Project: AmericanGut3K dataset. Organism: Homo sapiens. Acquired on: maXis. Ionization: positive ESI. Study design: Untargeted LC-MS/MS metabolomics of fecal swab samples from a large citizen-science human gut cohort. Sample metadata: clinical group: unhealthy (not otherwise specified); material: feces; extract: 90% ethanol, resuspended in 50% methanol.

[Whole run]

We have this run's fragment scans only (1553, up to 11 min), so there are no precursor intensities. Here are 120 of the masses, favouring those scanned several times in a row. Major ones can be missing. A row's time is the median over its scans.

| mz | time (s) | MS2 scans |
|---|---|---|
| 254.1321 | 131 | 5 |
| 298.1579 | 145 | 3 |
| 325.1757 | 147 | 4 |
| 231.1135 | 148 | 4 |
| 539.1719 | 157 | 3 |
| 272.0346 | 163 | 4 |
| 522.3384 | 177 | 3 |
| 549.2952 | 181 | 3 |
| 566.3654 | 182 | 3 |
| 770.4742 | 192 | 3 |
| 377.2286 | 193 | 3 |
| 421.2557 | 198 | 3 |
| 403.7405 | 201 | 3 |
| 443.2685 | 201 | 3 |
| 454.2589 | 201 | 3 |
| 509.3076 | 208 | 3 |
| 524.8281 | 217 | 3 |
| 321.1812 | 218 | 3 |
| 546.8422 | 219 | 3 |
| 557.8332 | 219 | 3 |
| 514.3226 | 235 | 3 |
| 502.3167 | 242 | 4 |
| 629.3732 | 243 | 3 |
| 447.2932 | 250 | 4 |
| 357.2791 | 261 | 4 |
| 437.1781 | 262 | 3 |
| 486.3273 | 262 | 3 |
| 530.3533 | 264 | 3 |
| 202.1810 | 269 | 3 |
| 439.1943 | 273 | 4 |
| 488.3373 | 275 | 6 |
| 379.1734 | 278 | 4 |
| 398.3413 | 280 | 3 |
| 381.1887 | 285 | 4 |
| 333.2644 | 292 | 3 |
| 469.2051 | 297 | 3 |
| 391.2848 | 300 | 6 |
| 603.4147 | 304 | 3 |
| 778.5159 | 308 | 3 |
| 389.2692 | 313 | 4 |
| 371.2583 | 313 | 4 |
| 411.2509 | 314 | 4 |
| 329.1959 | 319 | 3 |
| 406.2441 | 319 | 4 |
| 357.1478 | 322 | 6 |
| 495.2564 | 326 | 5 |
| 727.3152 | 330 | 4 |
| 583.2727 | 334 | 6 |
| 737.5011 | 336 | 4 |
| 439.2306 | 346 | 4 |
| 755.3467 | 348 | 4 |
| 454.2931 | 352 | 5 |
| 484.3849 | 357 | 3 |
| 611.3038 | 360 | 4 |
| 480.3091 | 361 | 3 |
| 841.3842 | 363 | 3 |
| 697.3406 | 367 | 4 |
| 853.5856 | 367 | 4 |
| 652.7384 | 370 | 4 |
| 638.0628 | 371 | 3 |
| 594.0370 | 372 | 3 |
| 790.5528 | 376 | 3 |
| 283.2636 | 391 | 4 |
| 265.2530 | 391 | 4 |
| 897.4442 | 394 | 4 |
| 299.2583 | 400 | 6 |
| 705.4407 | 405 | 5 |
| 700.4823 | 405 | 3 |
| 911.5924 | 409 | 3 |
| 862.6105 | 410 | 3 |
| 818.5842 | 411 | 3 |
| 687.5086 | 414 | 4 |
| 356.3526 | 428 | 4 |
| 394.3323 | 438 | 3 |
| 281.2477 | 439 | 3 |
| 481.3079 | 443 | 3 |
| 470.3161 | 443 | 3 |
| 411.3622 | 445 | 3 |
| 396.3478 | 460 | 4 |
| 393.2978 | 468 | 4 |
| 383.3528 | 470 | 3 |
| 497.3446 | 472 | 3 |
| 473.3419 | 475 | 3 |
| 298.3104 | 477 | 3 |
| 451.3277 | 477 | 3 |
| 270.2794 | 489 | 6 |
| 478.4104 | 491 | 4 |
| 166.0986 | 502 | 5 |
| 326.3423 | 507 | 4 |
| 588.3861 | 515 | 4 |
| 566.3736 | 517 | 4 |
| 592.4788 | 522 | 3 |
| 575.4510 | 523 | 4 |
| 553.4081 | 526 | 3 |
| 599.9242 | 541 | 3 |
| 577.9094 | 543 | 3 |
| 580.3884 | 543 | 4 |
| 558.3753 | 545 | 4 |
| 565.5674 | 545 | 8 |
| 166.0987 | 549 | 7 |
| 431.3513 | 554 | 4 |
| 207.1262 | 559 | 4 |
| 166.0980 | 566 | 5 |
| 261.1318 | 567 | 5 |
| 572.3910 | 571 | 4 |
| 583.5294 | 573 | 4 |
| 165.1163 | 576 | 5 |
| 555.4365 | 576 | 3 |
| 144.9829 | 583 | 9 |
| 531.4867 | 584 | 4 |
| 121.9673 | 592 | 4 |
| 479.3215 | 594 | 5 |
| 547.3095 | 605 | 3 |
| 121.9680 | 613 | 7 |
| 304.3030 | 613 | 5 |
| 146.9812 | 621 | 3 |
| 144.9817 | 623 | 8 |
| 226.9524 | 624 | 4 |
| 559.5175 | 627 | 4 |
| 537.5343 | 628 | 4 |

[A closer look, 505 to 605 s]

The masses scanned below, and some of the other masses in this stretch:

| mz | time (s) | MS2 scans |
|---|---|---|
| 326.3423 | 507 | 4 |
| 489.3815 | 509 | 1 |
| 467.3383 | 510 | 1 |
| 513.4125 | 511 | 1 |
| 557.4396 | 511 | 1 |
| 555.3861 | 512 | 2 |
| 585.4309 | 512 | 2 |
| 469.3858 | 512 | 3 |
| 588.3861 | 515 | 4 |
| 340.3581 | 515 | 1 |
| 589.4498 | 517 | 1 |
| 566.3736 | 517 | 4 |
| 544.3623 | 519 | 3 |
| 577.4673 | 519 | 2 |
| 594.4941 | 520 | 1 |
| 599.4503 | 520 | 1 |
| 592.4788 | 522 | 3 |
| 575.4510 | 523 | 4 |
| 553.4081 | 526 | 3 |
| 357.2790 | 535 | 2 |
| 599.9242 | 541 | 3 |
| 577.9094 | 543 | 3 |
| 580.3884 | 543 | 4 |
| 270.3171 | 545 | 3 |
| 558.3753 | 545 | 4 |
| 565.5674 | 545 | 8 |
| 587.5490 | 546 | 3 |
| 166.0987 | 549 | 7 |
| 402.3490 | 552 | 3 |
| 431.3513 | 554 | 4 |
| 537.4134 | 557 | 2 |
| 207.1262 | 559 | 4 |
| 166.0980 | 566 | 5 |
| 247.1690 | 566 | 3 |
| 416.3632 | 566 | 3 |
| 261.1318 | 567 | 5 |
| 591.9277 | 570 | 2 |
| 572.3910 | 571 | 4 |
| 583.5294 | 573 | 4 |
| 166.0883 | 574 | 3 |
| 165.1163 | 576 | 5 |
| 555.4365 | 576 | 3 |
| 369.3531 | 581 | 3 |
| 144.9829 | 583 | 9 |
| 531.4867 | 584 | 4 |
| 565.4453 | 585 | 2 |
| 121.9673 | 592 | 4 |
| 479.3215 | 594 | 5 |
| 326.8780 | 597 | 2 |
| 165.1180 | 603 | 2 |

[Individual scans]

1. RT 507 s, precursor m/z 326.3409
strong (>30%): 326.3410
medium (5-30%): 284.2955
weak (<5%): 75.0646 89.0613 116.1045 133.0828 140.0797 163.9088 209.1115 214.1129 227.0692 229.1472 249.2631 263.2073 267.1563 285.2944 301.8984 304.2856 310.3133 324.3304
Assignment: Ion formula probably C21H44NO+.

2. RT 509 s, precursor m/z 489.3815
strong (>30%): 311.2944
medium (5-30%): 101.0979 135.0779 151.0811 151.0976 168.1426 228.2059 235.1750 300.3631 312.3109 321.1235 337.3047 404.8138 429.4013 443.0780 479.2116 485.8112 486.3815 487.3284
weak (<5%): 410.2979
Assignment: Composition C27H53O7+; not identified further. This scan alone may not settle the call.

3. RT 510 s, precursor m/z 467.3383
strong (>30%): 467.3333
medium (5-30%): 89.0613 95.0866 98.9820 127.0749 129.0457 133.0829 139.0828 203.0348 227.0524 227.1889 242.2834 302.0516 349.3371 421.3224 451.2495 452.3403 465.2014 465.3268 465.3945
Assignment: Ion formula probably C27H47O6+. This scan alone may not settle the call.

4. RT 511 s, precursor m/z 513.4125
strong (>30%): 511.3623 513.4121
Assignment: Composition C28H58NaO6+; not identified further. Another ion of the same compound would help confirm this.

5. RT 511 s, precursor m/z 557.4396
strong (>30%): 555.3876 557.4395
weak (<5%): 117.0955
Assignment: Ion formula probably C30H62NaO7+. Another ion of the same compound would help confirm this.

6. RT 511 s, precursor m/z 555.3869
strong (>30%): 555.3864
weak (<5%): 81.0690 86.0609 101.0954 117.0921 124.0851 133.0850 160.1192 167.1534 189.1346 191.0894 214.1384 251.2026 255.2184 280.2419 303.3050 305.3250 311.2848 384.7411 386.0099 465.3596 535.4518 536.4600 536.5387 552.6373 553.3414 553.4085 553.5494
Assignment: Composition C29H56NaO8+; not identified further. Another ion of the same compound would help confirm this.

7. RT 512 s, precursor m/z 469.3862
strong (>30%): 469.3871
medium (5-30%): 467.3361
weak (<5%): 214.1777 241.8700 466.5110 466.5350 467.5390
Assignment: Ion formula probably C26H54NaO5+. Another ion of the same compound would help confirm this.

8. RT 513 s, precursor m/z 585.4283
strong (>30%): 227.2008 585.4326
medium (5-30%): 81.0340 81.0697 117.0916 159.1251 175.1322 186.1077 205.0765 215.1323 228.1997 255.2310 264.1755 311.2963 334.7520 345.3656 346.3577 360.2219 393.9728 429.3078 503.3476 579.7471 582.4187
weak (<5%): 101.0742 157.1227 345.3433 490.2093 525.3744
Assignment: Ion formula probably C40H57O3+. This scan alone may not settle the call.
Chance of each structure for C40H56O3 [M+H]+: Antheraxanthin, CC(C=CC=C(C)C=CC1=C(C)CC(O)CC1(C)C)=CC=CC=C(C)C=CC=C(C)C=CC12OC1(C)CC(O)CC2(C)C 10% | Caloxanthin, CC(C=CC=C(C)C=CC1=C(C)CC(O)CC1(C)C)=CC=CC=C(C)C=CC=C(C)C=CC1=C(C)CC(O)C(O)C1(C)C 4% | something else 86%

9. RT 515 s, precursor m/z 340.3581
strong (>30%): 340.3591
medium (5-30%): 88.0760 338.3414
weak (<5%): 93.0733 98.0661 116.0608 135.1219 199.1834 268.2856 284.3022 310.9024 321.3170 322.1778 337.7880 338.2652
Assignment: Composition C22H46NO+; not identified further. This scan alone may not settle the call.

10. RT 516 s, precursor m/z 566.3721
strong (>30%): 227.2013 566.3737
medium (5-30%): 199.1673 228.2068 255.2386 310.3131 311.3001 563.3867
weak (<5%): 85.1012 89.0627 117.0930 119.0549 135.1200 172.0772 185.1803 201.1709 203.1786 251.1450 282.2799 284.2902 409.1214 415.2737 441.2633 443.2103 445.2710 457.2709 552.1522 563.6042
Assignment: By mass alone: 85.1012 C6H13+.

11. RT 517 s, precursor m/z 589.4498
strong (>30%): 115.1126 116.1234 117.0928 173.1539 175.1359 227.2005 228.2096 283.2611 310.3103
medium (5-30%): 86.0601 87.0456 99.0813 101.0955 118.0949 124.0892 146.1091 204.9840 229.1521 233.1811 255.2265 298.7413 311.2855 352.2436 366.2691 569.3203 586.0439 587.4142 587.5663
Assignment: Ion formula probably C36H61O6+. This scan alone may not settle the call.

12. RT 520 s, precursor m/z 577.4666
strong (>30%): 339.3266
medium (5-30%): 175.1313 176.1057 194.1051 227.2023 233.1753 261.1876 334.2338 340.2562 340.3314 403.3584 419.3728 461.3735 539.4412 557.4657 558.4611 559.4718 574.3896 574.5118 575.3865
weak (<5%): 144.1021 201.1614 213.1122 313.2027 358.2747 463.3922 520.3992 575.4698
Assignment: Ion formula probably C32H65O8+.
Chance of each structure for C32H64O8 [M+H]+: CCCCCCCCCCCCCCCCCC(=O)OCCCCOCCOCCOCCOCCOCCO 10% | something else 90%

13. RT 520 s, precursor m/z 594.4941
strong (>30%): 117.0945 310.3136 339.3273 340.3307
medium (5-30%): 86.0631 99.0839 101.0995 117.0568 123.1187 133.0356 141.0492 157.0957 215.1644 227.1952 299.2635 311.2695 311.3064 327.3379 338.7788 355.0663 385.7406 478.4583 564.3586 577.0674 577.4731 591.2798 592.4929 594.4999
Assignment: Ion formula probably C32H68NO8+. Another ion of the same compound would help confirm this. Some main peaks are unassigned, so the spectrum may be mixed.

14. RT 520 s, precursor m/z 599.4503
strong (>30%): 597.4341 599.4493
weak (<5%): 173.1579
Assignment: Ion formula probably C32H64NaO8+. Another ion of the same compound would help confirm this.

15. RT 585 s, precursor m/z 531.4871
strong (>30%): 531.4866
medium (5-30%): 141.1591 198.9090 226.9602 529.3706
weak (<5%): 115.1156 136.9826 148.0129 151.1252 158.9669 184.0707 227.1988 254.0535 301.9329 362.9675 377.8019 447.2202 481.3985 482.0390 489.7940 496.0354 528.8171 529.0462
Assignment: Ion formula probably C32H64N2NaO2+. Another ion of the same compound would help confirm this.

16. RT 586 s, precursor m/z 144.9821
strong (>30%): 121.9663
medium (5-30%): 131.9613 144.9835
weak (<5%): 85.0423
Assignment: Reads as inorganic or metal-containing ion.

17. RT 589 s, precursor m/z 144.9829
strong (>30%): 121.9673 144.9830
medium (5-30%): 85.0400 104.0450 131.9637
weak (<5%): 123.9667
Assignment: Reads as inorganic or metal-containing ion.

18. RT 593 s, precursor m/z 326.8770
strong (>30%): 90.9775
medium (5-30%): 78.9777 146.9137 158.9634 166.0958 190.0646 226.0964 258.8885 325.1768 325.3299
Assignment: Likely salt cluster ion: C2H4O4Cl2F3Na3K+. This scan alone may not settle the call.

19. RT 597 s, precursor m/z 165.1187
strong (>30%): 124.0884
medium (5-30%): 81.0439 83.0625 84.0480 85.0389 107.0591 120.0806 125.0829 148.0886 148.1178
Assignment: Not annotated.

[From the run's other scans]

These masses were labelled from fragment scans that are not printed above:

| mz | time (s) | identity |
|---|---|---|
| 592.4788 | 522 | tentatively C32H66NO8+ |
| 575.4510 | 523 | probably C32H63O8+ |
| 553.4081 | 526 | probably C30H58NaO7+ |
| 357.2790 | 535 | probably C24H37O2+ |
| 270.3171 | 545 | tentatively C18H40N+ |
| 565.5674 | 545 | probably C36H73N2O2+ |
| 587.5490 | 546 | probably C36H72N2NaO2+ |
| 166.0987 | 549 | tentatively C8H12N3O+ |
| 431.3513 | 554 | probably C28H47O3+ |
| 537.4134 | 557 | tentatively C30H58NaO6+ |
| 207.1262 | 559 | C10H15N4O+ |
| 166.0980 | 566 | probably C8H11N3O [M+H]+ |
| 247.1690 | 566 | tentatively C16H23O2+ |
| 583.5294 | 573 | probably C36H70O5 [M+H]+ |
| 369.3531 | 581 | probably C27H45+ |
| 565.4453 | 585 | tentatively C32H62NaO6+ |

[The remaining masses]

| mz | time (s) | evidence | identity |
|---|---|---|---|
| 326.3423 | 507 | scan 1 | tentatively C21H44NO+ |
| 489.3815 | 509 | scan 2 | probably C27H53O7+ |
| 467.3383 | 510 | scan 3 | tentatively C27H47O6+ |
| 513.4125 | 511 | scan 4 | probably C28H58NaO6+ |
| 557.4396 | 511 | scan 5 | tentatively C30H62NaO7+ |
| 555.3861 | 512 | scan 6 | probably C29H56NaO8+ |
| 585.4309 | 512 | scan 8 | tentatively C40H57O3+ |
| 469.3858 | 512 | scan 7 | tentatively C26H54NaO5+ |
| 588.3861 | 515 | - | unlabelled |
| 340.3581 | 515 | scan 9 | probably C22H46NO+ |
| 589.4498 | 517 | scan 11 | tentatively C36H61O6+ |
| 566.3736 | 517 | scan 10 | unlabelled |
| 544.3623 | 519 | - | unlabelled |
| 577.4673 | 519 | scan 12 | tentatively C32H65O8+ |
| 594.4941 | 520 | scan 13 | tentatively C32H68NO8+ (the spectrum may be mixed) |
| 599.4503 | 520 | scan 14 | tentatively C32H64NaO8+ |
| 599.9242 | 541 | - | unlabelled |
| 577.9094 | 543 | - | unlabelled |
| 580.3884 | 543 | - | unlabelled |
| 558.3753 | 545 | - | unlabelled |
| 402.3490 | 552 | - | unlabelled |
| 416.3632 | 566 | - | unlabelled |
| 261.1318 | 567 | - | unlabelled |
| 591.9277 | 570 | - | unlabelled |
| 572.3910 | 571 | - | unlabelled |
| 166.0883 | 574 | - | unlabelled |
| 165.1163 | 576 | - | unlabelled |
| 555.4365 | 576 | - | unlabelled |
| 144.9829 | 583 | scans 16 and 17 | probably an inorganic or metal-containing ion |
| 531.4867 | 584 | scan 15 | tentatively C32H64N2NaO2+ |
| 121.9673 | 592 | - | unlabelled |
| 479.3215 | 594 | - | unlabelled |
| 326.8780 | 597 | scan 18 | probably a salt cluster ion |
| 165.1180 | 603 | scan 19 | unlabelled |